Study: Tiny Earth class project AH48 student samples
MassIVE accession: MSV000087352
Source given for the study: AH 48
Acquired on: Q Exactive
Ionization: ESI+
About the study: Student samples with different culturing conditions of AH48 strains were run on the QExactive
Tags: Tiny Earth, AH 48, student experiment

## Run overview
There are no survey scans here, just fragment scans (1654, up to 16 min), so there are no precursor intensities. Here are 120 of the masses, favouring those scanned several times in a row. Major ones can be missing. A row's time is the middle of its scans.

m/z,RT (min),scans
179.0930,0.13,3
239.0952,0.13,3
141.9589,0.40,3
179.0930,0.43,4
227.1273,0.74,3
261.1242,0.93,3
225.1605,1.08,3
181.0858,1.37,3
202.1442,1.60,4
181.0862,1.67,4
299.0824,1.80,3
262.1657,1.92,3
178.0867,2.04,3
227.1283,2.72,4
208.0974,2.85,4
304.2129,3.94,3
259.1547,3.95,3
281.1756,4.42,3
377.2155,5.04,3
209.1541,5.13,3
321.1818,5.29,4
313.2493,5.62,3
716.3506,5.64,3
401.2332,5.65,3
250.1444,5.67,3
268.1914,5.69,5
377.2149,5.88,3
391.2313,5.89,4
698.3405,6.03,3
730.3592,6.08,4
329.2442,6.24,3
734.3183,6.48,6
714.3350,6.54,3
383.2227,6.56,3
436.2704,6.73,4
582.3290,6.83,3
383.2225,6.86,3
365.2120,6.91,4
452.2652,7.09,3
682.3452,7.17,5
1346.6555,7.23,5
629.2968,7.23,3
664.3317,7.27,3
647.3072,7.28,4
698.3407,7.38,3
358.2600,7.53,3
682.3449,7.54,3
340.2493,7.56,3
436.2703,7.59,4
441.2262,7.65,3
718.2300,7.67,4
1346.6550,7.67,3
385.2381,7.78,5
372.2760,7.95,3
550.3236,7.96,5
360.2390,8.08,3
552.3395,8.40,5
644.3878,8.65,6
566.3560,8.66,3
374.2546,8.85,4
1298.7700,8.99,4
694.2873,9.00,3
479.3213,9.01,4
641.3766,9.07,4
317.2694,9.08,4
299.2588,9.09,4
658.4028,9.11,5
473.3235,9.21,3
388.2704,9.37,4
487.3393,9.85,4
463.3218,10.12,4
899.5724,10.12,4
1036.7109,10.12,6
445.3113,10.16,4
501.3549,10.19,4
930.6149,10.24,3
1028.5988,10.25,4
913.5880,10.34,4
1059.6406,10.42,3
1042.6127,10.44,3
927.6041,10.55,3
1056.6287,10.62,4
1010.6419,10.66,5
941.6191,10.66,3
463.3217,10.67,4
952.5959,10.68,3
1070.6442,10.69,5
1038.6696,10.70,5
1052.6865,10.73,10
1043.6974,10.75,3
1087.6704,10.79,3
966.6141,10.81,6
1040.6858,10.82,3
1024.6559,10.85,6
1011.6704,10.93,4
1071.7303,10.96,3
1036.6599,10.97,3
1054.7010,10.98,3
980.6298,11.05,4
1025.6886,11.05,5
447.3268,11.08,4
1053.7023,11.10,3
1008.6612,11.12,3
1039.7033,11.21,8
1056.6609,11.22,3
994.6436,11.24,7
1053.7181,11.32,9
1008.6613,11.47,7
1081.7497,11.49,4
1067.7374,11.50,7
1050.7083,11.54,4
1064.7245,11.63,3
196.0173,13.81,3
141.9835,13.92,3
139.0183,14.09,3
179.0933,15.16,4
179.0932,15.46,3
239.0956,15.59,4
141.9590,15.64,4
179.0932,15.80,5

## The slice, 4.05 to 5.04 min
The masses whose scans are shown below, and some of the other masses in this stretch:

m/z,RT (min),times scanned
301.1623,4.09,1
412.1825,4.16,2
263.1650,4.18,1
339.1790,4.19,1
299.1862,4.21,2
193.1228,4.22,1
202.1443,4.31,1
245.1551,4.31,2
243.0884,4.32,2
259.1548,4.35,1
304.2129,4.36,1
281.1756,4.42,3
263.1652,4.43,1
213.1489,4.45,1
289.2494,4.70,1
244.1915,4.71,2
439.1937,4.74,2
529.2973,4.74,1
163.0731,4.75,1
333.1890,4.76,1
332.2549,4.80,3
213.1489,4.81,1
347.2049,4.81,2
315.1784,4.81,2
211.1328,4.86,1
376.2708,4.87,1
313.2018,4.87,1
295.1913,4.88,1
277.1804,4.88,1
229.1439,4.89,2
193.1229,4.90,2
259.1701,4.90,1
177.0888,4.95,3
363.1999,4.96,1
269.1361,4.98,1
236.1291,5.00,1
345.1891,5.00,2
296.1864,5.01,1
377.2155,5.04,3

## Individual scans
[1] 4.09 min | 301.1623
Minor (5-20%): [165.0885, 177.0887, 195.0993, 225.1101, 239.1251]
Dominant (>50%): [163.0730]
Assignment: Likely formula C11H20N6O4 ([M+H]+, ion C11H21N6O4+). Confidence 0.94.
Structure candidates, most likely first:
COCNc1nc(N(CO)COC)nc(N(CO)COC)n1 as [M+H-H2O]+: 0.18
COCNc1nc(NC(C)=O)nc(N(COC)COC)n1 as [M+H]+: 0.07
COCN(CO)c1nc(NCO)nc(N(COC)COC)n1 as [M+H-H2O]+: 0.06
COCNc1nc(N(C)COC)nc(N(C=O)COC)n1 as [M+H]+: 0.04
none of these: 0.65
Fragment ions:
163.0730 C6H7N6+
165.0885 C6H9N6+
195.0993 C7H11N6O+
225.1101 C8H13N6O2+ loss of C3H8O2
239.1251 C9H15N6O2+ loss of C2H6O2

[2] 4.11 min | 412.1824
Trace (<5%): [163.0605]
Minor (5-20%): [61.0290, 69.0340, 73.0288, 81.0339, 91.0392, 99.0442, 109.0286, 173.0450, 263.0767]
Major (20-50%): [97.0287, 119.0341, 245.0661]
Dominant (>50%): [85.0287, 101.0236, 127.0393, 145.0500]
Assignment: Likely formula C16H26O11 ([M+NH4]+, ion C16H30NO11+). Confidence 0.98.
Fragment ions:
61.0290 C2H5O2+
69.0340 C4H5O+
73.0288 C3H5O2+
81.0339 C5H5O+
85.0287 C4H5O2+
91.0392 C3H7O3+
97.0287 C5H5O2+
99.0442 C5H7O2+
101.0236 C4H5O3+
109.0286 C6H5O2+
119.0341 C4H7O4+
127.0393 C6H7O3+
145.0500 C6H9O4+
163.0605 C6H11O5+
173.0450 C7H9O5+
263.0767 C10H15O8+

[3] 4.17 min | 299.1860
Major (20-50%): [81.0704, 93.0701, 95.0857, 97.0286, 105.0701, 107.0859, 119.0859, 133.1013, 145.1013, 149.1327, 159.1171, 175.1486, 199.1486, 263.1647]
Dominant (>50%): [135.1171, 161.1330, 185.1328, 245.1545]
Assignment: Ion formula C16H27O5+; adduct and structure open. Confidence 1.00.
Fragment ions:
81.0704 C6H9+
93.0701 C7H9+
95.0857 C7H11+
97.0286 C5H5O2+
105.0701 C8H9+
107.0859 C8H11+
119.0859 C9H11+
133.1013 C10H13+
135.1171 C10H15+
145.1013 C11H13+
149.1327 C11H17+
159.1171 C12H15+
161.1330 C12H17+
175.1486 C13H19+
185.1328 C14H17+
199.1486 C15H19+
245.1545 C16H21O2+ loss of 3 H2O
263.1647 C16H23O3+ loss of 2 H2O

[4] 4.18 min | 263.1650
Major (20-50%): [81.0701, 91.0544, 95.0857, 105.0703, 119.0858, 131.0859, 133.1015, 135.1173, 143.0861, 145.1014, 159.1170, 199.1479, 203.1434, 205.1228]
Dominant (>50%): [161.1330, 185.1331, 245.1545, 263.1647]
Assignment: Ion formula C16H23O3+; adduct and structure open. Confidence 1.00.
Fragment ions:
81.0701 C6H9+
91.0544 C7H7+
95.0857 C7H11+
105.0703 C8H9+
119.0858 C9H11+
131.0859 C10H11+
133.1015 C10H13+
135.1173 C10H15+
143.0861 C11H11+
145.1014 C11H13+
159.1170 C12H15+
161.1330 C12H17+
185.1331 C14H17+ loss of C2H6O3
199.1479 C15H19+ loss of CH2O2 + H2O
203.1434 C14H19O+ loss of C2H4O2
205.1228 C13H17O2+ loss of C3H6O
245.1545 C16H21O2+ loss of H2O
263.1647 C16H23O3+ (precursor)

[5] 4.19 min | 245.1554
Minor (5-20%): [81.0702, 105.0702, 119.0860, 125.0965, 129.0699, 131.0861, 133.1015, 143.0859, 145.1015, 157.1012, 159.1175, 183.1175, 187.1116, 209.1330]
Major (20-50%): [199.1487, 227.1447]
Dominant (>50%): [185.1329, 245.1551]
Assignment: Ion formula C16H21O2+; adduct and structure open. Confidence 1.00.
Fragment ions:
81.0702 C6H9+
105.0702 C8H9+
119.0860 C9H11+
125.0965 C8H13O+
129.0699 C10H9+
131.0861 C10H11+
133.1015 C10H13+
143.0859 C11H11+
145.1015 C11H13+
157.1012 C12H13+ loss of C4H8O2
159.1175 C12H15+ loss of C4H6O2
183.1175 C14H15+ loss of C2H6O2
185.1329 C14H17+ loss of C2H4O2
187.1116 C13H15O+ loss of C3H6O
199.1487 C15H19+ loss of CH2O2
209.1330 C16H17+ loss of 2 H2O
245.1551 C16H21O2+ (precursor)

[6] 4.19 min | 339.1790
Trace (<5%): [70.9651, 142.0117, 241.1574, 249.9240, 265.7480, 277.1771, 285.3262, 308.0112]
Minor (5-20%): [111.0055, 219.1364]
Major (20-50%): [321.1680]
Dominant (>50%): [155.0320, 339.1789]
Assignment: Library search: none. Formula candidates: C16H28NaO6+, score 0.78. The first would be C16H28O6 as [M+Na]+. Under C16H28NaO6+: assigned ions: 321.1680 C16H26NaO5+, 277.1771 C15H26NaO3+, 219.1364 C12H20NaO2+, 155.0320 C5H8NaO4+, 111.0055 C3H4NaO3+. Precursor loses H2O to 321.1680.

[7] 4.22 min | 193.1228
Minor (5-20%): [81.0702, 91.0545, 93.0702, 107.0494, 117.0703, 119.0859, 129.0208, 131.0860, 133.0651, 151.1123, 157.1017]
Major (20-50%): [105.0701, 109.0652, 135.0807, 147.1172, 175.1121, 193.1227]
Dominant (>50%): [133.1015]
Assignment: Ion formula C12H17O2+; adduct and structure open. Confidence 1.00.
Structure candidates for C12H18O3 [M+H-H2O]+, most likely first:
Jasmonic acid, CCC=CCC1C(=O)CCC1CC(=O)O: 0.43
none of these: 0.57
Fragment ions:
81.0702 C6H9+
91.0545 C7H7+
93.0702 C7H9+
105.0701 C8H9+ loss of C4H8O2
107.0494 C7H7O+ loss of C5H10O
109.0652 C7H9O+ loss of C5H8O
117.0703 C9H9+ loss of C3H8O2
119.0859 C9H11+ loss of C3H6O2
131.0860 C10H11+ loss of C2H6O2
133.0651 C9H9O+ loss of C3H8O
133.1015 C10H13+ loss of C2H4O2
135.0807 C9H11O+ loss of C3H6O
147.1172 C11H15+ loss of CH2O2
151.1123 C10H15O+ loss of C2H2O
157.1017 C12H13+ loss of 2 H2O
175.1121 C12H15O+ loss of H2O
193.1227 C12H17O2+ (precursor)

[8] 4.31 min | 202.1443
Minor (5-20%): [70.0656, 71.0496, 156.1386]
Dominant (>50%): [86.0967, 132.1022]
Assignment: Likely formula C10H19NO3 ([M+H]+, ion C10H20NO3+). Confidence 1.00. Class: Carboxylic acids and derivatives.
Fragment ions:
70.0656 C4H8N+
71.0496 C4H7O+
86.0967 C5H12N+
132.1022 C6H14NO2+ loss of C4H6O
156.1386 C9H18NO+ loss of CH2O2

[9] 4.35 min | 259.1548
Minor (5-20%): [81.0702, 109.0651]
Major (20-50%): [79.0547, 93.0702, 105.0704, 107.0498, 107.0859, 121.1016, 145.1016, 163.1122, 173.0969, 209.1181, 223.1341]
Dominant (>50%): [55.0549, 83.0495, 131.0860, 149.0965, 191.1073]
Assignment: Ion formula C13H23O5+; adduct and structure open. Confidence 0.98.
Fragment ions:
55.0549 C4H7+
79.0547 C6H7+
81.0702 C6H9+
83.0495 C5H7O+
93.0702 C7H9+
105.0704 C8H9+
107.0498 C7H7O+
107.0859 C8H11+
109.0651 C7H9O+
121.1016 C9H13+
131.0860 C10H11+
145.1016 C11H13+
149.0965 C10H13O+
163.1122 C11H15O+
173.0969 C12H13O+
191.1073 C12H15O2+
209.1181 C12H17O3+
223.1341 C13H19O3+ loss of 2 H2O

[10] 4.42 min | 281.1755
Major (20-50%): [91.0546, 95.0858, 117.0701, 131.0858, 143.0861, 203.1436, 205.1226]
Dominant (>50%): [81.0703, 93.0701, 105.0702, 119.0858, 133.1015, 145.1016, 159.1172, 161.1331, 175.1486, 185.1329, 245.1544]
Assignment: Likely formula C16H24O4 ([M+H]+, ion C16H25O4+). Confidence 0.71.
Structure candidates for C16H24O4 [M+H]+, most likely first:
CC1CCCC=CC2CC(O)CC2C(O)C=CC(=O)O1: 0.27
CC(=O)C=CC1CCC(=O)C1CCCCCCC(=O)O: 0.05
none of these: 0.68
Fragment ions:
81.0703 C6H9+
91.0546 C7H7+
93.0701 C7H9+
95.0858 C7H11+
105.0702 C8H9+
117.0701 C9H9+
119.0858 C9H11+
131.0858 C10H11+
133.1015 C10H13+
143.0861 C11H11+
145.1016 C11H13+
159.1172 C12H15+
161.1331 C12H17+
175.1486 C13H19+
185.1329 C14H17+
203.1436 C14H19O+ loss of C2H6O3
205.1226 C13H17O2+ loss of C3H8O2
245.1544 C16H21O2+ loss of 2 H2O

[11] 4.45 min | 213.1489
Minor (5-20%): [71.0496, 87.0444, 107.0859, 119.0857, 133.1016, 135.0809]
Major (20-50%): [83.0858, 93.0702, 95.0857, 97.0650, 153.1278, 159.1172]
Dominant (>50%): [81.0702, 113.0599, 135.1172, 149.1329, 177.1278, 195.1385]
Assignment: Ion formula probably C12H21O3+. This spectrum alone may not be enough to confirm it. Confidence 0.71.
Fragment ions:
71.0496 C4H7O+
81.0702 C6H9+
83.0858 C6H11+
87.0444 C4H7O2+
93.0702 C7H9+
95.0857 C7H11+
97.0650 C6H9O+
107.0859 C8H11+
113.0599 C6H9O2+
119.0857 C9H11+
133.1016 C10H13+
135.0809 C9H11O+
135.1172 C10H15+ loss of C2H6O3
149.1329 C11H17+ loss of CH2O2 + H2O
153.1278 C10H17O+ loss of C2H4O2
159.1172 C12H15+ loss of 3 H2O
177.1278 C12H17O+ loss of 2 H2O
195.1385 C12H19O2+ loss of H2O

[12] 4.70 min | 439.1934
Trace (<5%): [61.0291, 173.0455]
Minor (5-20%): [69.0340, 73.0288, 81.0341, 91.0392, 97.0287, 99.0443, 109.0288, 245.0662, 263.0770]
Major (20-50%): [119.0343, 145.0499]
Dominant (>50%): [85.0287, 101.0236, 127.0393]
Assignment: Likely formula C17H27NO11 ([M+NH4]+, ion C17H31N2O11+). Confidence 0.95.
Fragment ions:
61.0291 C2H5O2+
69.0340 C4H5O+
73.0288 C3H5O2+
81.0341 C5H5O+
85.0287 C4H5O2+
91.0392 C3H7O3+
97.0287 C5H5O2+
99.0443 C5H7O2+
101.0236 C4H5O3+
109.0288 C6H5O2+
119.0343 C4H7O4+
127.0393 C6H7O3+
145.0499 C6H9O4+
173.0455 C7H9O5+
245.0662 C10H13O7+
263.0770 C10H15O8+

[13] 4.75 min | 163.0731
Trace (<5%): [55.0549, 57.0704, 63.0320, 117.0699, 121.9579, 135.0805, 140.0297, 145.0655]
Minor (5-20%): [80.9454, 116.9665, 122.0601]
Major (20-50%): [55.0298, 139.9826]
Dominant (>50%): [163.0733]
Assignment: Ion formula probably C6H7N6+. Possibly formed in the source.

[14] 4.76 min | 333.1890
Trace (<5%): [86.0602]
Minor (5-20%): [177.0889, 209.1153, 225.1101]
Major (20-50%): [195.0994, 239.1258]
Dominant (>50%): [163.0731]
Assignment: [M+H]+ of C12H24N6O5; a weak lead is COCN(COC)c1nc(NCO)nc(N(COC)COC)n1 or something close to it. Confidence 0.52.
Structure candidates for C12H24N6O5 [M+H]+, most likely first:
COCN(COC)c1nc(NCO)nc(N(COC)COC)n1: 0.28
COCNc1nc(N(CO)COC)nc(N(COC)COC)n1: 0.28
none of these: 0.44
Fragment ions:
86.0602 C4H8NO+
163.0731 C6H7N6+
177.0889 C7H9N6+
239.1258 C9H15N6O2+

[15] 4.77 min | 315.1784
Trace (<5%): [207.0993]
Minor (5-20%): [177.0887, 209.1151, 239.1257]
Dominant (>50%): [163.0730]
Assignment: Appears at about the same time as scan 14, and the two masses fit one molecule, C12H24N6O5, as [M+H]+ there and [M+H-H2O]+ here. That would make the ion C12H23N6O4+.
Fragment ions:
163.0730 C6H7N6+
209.1151 C8H13N6O+
239.1257 C9H15N6O2+ loss of C3H8O2

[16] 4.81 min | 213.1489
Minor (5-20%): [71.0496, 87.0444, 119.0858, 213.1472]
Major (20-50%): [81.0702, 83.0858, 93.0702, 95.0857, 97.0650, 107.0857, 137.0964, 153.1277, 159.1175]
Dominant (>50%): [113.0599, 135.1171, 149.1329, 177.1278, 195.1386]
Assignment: Ion formula C12H21O3+; adduct and structure open. Confidence 1.00.
Fragment ions:
71.0496 C4H7O+
81.0702 C6H9+
83.0858 C6H11+
87.0444 C4H7O2+
93.0702 C7H9+
95.0857 C7H11+
97.0650 C6H9O+
107.0857 C8H11+
113.0599 C6H9O2+
119.0858 C9H11+
135.1171 C10H15+ loss of C2H6O3
137.0964 C9H13O+ loss of C3H8O2
149.1329 C11H17+ loss of CH2O2 + H2O
153.1277 C10H17O+ loss of C2H4O2
159.1175 C12H15+ loss of 3 H2O
177.1278 C12H17O+ loss of 2 H2O
195.1386 C12H19O2+ loss of H2O
213.1472 C12H21O3+ (precursor)

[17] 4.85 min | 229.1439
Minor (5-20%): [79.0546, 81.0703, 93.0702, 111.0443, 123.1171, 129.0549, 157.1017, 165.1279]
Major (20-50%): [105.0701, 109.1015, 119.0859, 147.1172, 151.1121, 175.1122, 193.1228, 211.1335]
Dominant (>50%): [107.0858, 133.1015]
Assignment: Likely formula C12H20O4 ([M+H]+, ion C12H21O4+). Confidence 0.73.
Fragment ions:
79.0546 C6H7+
81.0703 C6H9+
93.0702 C7H9+
105.0701 C8H9+
107.0858 C8H11+
109.1015 C8H13+
111.0443 C6H7O2+
119.0859 C9H11+
123.1171 C9H15+
129.0549 C6H9O3+
133.1015 C10H13+
147.1172 C11H15+
151.1121 C10H15O+ loss of C2H6O3
157.1017 C12H13+
165.1279 C11H17O+ loss of CH2O2 + H2O
175.1122 C12H15O+ loss of 3 H2O
193.1228 C12H17O2+ loss of 2 H2O
211.1335 C12H19O3+ loss of H2O

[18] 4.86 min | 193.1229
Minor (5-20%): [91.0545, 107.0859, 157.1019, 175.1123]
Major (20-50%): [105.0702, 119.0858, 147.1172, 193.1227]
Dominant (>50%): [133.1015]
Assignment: Appears at about the same time as scan 17, and the two masses fit one molecule, C12H20O4, as [M+H]+ there and [M+H-2H2O]+ here. That would make the ion C12H17O2+.
Fragment ions:
91.0545 C7H7+
105.0702 C8H9+ loss of C4H8O2
107.0859 C8H11+ loss of C4H6O2
119.0858 C9H11+ loss of C3H6O2
133.1015 C10H13+ loss of C2H4O2
147.1172 C11H15+ loss of CH2O2
157.1019 C12H13+ loss of 2 H2O
175.1123 C12H15O+ loss of H2O
193.1227 C12H17O2+ (precursor)

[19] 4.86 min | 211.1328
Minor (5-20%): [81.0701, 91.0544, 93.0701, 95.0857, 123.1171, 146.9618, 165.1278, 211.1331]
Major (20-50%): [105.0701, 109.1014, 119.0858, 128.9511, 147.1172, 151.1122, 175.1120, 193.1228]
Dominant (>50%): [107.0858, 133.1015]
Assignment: Elutes with scan 17, and the two masses fit one molecule, C12H20O4, as [M+H]+ there and [M+H-H2O]+ here. Going by this scan only: Level 3: C12H18O3 | [M+H]+ | Jasmonic acid or isomer | CCC=CCC1C(=O)CCC1CC(=O)O. Class: Lipids and lipid-like molecules / Fatty Acyls.
Fragment ions:
81.0701 C6H9+
91.0544 C7H7+
93.0701 C7H9+
95.0857 C7H11+
105.0701 C8H9+
107.0858 C8H11+
109.1014 C8H13+
119.0858 C9H11+ loss of C3H8O3
123.1171 C9H15+ loss of C3H4O3
133.1015 C10H13+ loss of C2H6O3
147.1172 C11H15+ loss of CH2O2 + H2O
151.1122 C10H15O+ loss of C2H4O2
165.1278 C11H17O+ loss of CH2O2
175.1120 C12H15O+ loss of 2 H2O
193.1228 C12H17O2+ loss of H2O
211.1331 C12H19O3+ (precursor)

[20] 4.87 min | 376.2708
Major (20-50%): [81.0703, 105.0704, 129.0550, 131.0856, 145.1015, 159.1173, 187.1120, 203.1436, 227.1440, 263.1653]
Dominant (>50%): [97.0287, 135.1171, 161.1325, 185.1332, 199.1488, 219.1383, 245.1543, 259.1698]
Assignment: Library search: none. Formula candidates: C19H38NO6+, score 0.72. Under C19H38NO6+: fragment formulas: 263.1653 C16H23O3+, 259.1698 C17H23O2+, 245.1543 C16H21O2+, 203.1436 C14H19O+, 199.1488 C15H19+, 187.1120 C13H15O+, 185.1332 C14H17+, 161.1325 C12H17+, 159.1173 C12H15+, 145.1015 C11H13+, 135.1171 C10H15+, 131.0856 C10H11+, 129.0550 C6H9O3+, 105.0704 C8H9+, 97.0287 C5H5O2+, 81.0703 C6H9+.

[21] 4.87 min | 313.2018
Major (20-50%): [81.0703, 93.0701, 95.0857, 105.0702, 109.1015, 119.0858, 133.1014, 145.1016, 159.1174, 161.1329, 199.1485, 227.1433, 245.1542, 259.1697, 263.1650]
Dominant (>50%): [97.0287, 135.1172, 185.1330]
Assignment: Likely formula C17H28O5 ([M+H]+, ion C17H29O5+). Confidence 0.82.
Fragment ions:
81.0703 C6H9+
93.0701 C7H9+
95.0857 C7H11+
97.0287 C5H5O2+
105.0702 C8H9+
109.1015 C8H13+
119.0858 C9H11+
133.1014 C10H13+
135.1172 C10H15+
145.1016 C11H13+
159.1174 C12H15+
161.1329 C12H17+
185.1330 C14H17+
199.1485 C15H19+
227.1433 C16H19O+
245.1542 C16H21O2+
259.1697 C17H23O2+ loss of 3 H2O
263.1650 C16H23O3+

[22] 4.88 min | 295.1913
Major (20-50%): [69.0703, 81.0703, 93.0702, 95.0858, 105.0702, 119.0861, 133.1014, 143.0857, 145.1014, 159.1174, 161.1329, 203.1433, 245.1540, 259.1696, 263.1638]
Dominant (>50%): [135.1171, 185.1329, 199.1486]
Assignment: Elutes with scan 21, and the two masses fit one molecule, C17H28O5, as [M+H]+ there and [M+H-H2O]+ here. So this ion is probably C17H27O4+.
Fragment ions:
69.0703 C5H9+
81.0703 C6H9+
93.0702 C7H9+
95.0858 C7H11+
105.0702 C8H9+
119.0861 C9H11+
133.1014 C10H13+
135.1171 C10H15+
143.0857 C11H11+
145.1014 C11H13+
159.1174 C12H15+
161.1329 C12H17+
185.1329 C14H17+
199.1486 C15H19+
203.1433 C14H19O+ loss of C3H8O3
245.1540 C16H21O2+
259.1696 C17H23O2+ loss of 2 H2O
263.1638 C16H23O3+ loss of CH4O

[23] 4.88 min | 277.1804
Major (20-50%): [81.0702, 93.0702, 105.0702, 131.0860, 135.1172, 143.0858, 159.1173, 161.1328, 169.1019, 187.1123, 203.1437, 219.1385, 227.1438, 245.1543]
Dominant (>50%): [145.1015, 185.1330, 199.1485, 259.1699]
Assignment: Appears at about the same time as scan 21, and together they fit one molecule, C17H28O5, as [M+H]+ there and [M+H-2H2O]+ here. So this ion is probably C17H25O3+.
Fragment ions:
81.0702 C6H9+
93.0702 C7H9+
105.0702 C8H9+
131.0860 C10H11+
135.1172 C10H15+
143.0858 C11H11+
145.1015 C11H13+
159.1173 C12H15+
161.1328 C12H17+
185.1330 C14H17+ loss of C3H8O3
187.1123 C13H15O+ loss of C4H10O2
199.1485 C15H19+ loss of C2H6O3
203.1437 C14H19O+ loss of C3H6O2
219.1385 C14H19O2+ loss of C3H6O
227.1438 C16H19O+
245.1543 C16H21O2+ loss of CH4O
259.1699 C17H23O2+ loss of H2O

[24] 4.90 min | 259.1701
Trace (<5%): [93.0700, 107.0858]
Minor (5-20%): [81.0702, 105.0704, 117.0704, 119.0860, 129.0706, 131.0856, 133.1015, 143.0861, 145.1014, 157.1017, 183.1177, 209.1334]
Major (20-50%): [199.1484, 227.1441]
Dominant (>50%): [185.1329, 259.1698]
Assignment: Ion formula C17H23O2+; adduct and structure open. Confidence 1.00.
Fragment ions:
81.0702 C6H9+
93.0700 C7H9+
105.0704 C8H9+
107.0858 C8H11+
117.0704 C9H9+
119.0860 C9H11+
129.0706 C10H9+
131.0856 C10H11+
133.1015 C10H13+
143.0861 C11H11+
145.1014 C11H13+
157.1017 C12H13+
183.1177 C14H15+ loss of C3H8O2
185.1329 C14H17+ loss of C3H6O2
199.1484 C15H19+ loss of C2H4O2
209.1334 C16H17+
227.1441 C16H19O+ loss of CH4O
259.1698 C17H23O2+ (precursor)

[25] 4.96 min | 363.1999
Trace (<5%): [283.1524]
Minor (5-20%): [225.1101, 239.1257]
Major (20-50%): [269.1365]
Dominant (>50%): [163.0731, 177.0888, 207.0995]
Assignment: Likely formula C13H26N6O6 ([M+H]+, ion C13H27N6O6+). Confidence 0.94. Class: Organonitrogen compounds.
Structure candidates for C13H26N6O6 [M+H]+, most likely first:
COCN(CO)c1nc(N(CO)COC)nc(N(COC)COC)n1: 0.46
COCN(COC)c1nc(N(CO)CO)nc(N(COC)COC)n1: 0.23
none of these: 0.31
Fragment ions:
163.0731 C6H7N6+
177.0888 C7H9N6+
269.1365 C10H17N6O3+
283.1524 C11H19N6O3+

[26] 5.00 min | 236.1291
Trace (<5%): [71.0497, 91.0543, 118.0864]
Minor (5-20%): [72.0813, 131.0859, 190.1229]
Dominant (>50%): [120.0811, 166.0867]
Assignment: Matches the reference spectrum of Phe-C4:0. Formula C13H17NO3, ion [M+H]+, structure CCCC(=O)NC(Cc1ccccc1)C(=O)O.
Fragment ions:
71.0497 C4H7O+ (piece *C(=O)CCC)
120.0811 C8H10N+ phenylalanine immonium
166.0867 C9H12NO2+ (piece *NC(Cc1ccccc1)C(=O)O)
190.1229 C12H16NO+ loss of CH2O2

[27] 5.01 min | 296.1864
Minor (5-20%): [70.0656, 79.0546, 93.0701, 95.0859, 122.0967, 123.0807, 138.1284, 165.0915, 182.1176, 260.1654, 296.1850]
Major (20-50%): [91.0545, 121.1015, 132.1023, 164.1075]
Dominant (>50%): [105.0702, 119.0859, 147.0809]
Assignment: Ion formula C16H26NO4+; adduct and structure open. Confidence 0.99.
Fragment ions:
70.0656 C4H8N+
79.0546 C6H7+
91.0545 C7H7+
93.0701 C7H9+
95.0859 C7H11+
105.0702 C8H9+
119.0859 C9H11+
121.1015 C9H13+
122.0967 C8H12N+
123.0807 C8H11O+
132.1023 C6H14NO2+
138.1284 C9H16N+
147.0809 C10H11O+
164.1075 C10H14NO+
165.0915 C10H13O2+
182.1176 C10H16NO2+
260.1654 C16H22NO2+ loss of 2 H2O
296.1850 C16H26NO4+ (precursor)

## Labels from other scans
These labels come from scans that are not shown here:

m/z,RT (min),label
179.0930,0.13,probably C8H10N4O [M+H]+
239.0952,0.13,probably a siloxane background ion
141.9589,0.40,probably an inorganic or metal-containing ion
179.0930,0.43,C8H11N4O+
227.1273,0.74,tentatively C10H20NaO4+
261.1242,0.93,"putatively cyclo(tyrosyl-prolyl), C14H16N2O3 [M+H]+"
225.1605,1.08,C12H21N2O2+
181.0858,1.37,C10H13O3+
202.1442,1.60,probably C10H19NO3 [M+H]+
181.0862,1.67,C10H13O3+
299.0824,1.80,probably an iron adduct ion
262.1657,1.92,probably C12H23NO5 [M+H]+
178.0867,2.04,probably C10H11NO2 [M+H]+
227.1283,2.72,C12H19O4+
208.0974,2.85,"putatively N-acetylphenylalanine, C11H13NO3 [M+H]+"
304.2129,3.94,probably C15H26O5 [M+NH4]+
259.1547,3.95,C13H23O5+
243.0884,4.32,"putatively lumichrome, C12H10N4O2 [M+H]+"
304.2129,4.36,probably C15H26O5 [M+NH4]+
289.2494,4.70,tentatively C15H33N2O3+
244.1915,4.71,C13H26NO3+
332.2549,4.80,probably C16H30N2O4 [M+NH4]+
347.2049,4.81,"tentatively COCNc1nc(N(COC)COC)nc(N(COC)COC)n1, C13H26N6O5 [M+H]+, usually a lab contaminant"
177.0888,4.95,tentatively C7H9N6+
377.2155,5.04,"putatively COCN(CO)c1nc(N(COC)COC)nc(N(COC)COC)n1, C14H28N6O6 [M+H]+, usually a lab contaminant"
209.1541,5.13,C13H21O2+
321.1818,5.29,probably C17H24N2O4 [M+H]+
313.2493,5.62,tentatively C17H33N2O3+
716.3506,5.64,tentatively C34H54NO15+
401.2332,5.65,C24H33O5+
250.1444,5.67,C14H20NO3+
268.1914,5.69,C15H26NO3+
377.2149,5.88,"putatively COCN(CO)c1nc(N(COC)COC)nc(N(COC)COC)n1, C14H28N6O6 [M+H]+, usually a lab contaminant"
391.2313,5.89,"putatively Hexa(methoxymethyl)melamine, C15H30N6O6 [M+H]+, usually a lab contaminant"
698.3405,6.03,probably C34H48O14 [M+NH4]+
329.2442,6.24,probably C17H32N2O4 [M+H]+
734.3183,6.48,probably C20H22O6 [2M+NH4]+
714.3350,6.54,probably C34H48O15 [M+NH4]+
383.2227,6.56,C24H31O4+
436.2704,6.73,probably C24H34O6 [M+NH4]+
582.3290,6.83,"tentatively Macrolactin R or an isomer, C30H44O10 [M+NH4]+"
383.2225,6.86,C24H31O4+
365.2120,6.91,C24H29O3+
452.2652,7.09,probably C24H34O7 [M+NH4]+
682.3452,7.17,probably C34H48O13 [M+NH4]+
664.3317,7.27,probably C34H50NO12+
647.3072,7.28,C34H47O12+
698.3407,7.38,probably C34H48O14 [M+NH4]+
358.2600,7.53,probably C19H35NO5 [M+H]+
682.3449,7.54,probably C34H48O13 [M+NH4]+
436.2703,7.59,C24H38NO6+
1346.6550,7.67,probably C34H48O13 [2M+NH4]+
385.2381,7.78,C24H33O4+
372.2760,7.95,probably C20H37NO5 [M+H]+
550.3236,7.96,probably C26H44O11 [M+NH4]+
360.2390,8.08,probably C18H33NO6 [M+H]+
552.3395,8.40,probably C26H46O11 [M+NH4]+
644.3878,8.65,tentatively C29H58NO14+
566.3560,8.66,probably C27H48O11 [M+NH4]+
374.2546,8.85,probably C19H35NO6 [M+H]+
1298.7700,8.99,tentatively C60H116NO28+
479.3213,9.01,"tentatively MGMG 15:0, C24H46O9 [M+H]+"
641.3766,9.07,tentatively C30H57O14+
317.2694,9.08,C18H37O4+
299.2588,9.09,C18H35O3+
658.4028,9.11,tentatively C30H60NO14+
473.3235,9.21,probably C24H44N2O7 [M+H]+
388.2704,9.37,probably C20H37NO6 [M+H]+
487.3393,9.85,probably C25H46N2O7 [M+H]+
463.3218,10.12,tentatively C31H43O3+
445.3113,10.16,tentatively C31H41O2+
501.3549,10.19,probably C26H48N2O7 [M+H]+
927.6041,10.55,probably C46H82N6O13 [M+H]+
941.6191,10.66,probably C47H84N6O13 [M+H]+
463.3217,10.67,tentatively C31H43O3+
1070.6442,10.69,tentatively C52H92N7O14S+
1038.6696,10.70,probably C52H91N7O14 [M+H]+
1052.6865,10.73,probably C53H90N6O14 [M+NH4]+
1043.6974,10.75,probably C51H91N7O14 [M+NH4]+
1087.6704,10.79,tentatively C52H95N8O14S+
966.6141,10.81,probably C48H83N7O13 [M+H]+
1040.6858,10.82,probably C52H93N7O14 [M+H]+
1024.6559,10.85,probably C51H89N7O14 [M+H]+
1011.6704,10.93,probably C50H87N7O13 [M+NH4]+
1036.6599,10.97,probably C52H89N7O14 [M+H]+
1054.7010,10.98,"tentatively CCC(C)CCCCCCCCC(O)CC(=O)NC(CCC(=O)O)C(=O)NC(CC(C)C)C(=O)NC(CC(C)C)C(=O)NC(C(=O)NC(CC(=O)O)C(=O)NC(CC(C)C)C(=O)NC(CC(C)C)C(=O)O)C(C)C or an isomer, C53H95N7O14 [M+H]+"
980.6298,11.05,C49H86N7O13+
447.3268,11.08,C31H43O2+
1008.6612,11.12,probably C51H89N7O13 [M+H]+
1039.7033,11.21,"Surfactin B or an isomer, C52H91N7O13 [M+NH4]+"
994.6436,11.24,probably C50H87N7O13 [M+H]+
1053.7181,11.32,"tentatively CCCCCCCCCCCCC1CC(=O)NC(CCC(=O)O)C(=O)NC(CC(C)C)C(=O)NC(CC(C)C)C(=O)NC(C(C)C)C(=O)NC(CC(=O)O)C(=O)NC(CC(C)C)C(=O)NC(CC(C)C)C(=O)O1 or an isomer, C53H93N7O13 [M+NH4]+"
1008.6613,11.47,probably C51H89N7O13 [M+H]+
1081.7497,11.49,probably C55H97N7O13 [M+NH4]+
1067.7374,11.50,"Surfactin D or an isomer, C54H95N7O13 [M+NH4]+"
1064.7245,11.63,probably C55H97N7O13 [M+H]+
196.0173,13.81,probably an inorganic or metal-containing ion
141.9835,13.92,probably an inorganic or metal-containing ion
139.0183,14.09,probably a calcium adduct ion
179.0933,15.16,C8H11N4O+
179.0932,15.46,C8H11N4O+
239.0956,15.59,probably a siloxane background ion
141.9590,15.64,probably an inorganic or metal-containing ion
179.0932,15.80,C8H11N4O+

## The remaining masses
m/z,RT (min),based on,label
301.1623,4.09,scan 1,probably C11H20N6O4 [M+H]+
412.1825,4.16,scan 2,probably C16H26O11 [M+NH4]+
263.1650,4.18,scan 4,C16H23O3+
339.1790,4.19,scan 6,unknown
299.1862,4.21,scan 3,C16H27O5+
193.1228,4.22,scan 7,C12H17O2+
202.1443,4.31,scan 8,probably C10H19NO3 [M+H]+
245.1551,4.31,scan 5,C16H21O2+
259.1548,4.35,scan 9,C13H23O5+
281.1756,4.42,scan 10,probably C16H24O4 [M+H]+
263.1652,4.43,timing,probably [M+H-H2O]+ of the molecule that gives 281.1756 (C16H24O4)
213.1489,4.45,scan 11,tentatively C12H21O3+
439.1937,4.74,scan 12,probably C17H27NO11 [M+NH4]+
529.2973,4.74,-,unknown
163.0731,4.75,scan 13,tentatively C6H7N6+
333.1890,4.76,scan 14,"tentatively COCN(COC)c1nc(NCO)nc(N(COC)COC)n1 or an isomer, C12H24N6O5 [M+H]+, usually a lab contaminant"
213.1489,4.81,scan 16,C12H21O3+
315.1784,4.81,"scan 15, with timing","probably [M+H-H2O]+ of the molecule that gives 333.1890 (tentatively COCN(COC)c1nc(NCO)nc(N(COC)COC)n1 or an isomer), usually a lab contaminant"
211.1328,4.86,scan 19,"tentatively Jasmonic acid or an isomer, C12H18O3 [M+H]+"
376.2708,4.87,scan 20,unknown
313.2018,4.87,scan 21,probably C17H28O5 [M+H]+
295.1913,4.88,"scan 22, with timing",probably [M+H-H2O]+ of the molecule that gives 313.2018 (C17H28O5)
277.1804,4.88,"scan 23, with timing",probably [M+H-2H2O]+ of the molecule that gives 313.2018 (C17H28O5)
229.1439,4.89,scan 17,probably C12H20O4 [M+H]+
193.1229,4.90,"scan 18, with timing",probably [M+H-H2O]+ of the molecule that gives 211.1328 (tentatively Jasmonic acid or an isomer)
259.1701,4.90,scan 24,C17H23O2+
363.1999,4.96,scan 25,probably C13H26N6O6 [M+H]+
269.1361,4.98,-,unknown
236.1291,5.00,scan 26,"putatively Phe-C4:0, C13H17NO3 [M+H]+"
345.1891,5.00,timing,probably [M+H-H2O]+ of the molecule that gives 363.1999 (C13H26N6O6)
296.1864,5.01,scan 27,C16H26NO4+
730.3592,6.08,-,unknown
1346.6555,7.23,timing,probably [2M+NH4]+ of the molecule that gives 682.3452 (C34H48O13)
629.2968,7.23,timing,probably [M+H-2H2O]+ of the molecule that gives 682.3452 (C34H48O13)
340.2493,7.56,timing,probably [M+H-H2O]+ of the molecule that gives 358.2600 (C19H35NO5)
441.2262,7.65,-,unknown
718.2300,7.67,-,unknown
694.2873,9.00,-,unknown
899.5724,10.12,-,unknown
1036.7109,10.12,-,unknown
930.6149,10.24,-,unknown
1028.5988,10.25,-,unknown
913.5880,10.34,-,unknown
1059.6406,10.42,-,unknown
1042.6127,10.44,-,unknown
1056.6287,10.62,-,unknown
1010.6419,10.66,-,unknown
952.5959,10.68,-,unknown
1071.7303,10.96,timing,probably [M+NH4]+ of the molecule that gives 1054.7010 (C53H95N7O14)
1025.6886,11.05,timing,probably [M+NH4]+ of the molecule that gives 1008.6612 (C51H89N7O13)
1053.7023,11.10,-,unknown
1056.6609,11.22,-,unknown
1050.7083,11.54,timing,probably [M+H]+ of the molecule that gives 1067.7374 (Surfactin D or an isomer)

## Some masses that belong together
- At 4.42 min, 2 masses probably come from one molecule, C16H24O4: 281.1756 [M+H]+ and 263.1652 [M+H-H2O]+.
- At 4.76 min, 2 masses probably come from one molecule, tentatively COCN(COC)c1nc(NCO)nc(N(COC)COC)n1 or an isomer (C12H24N6O5), usually a lab contaminant: 333.1890 [M+H]+ and 315.1784 [M+H-H2O]+.
- At 4.86 min, 2 masses probably come from one molecule, tentatively Jasmonic acid or an isomer (C12H18O3): 211.1328 [M+H]+ and 193.1229 [M+H-H2O]+.
- At 4.87 min, 3 masses probably come from one molecule, C17H28O5: 313.2018 [M+H]+, 295.1913 [M+H-H2O]+ and 277.1804 [M+H-2H2O]+.
- At 4.96 min, 2 masses probably come from one molecule, C13H26N6O6: 363.1999 [M+H]+ and 345.1891 [M+H-H2O]+.
- At 7.17 min, 3 masses probably come from one molecule, C34H48O13: 682.3452 [M+NH4]+, 629.2968 [M+H-2H2O]+ and 1346.6555 [2M+NH4]+.
- At 7.53 min, 2 masses probably come from one molecule, C19H35NO5: 358.2600 [M+H]+ and 340.2493 [M+H-H2O]+.
- At 10.98 min, 2 masses probably come from one molecule, tentatively CCC(C)CCCCCCCCC(O)CC(=O)NC(CCC(=O)O)C(=O)NC(CC(C)C)C(=O)NC(CC(C)C)C(=O)NC(C(=O)NC(CC(=O)O)C(=O)NC(CC(C)C)C(=O)NC(CC(C)C)C(=O)O)C(C)C or an isomer (C53H95N7O14): 1054.7010 [M+H]+ and 1071.7303 [M+NH4]+.
- At 11.12 min, 2 masses probably come from one molecule, C51H89N7O13: 1008.6612 [M+H]+ and 1025.6886 [M+NH4]+.
- At 11.50 min, 2 masses probably come from one molecule, Surfactin D or an isomer (C54H95N7O13): 1067.7374 [M+NH4]+ and 1050.7083 [M+H]+.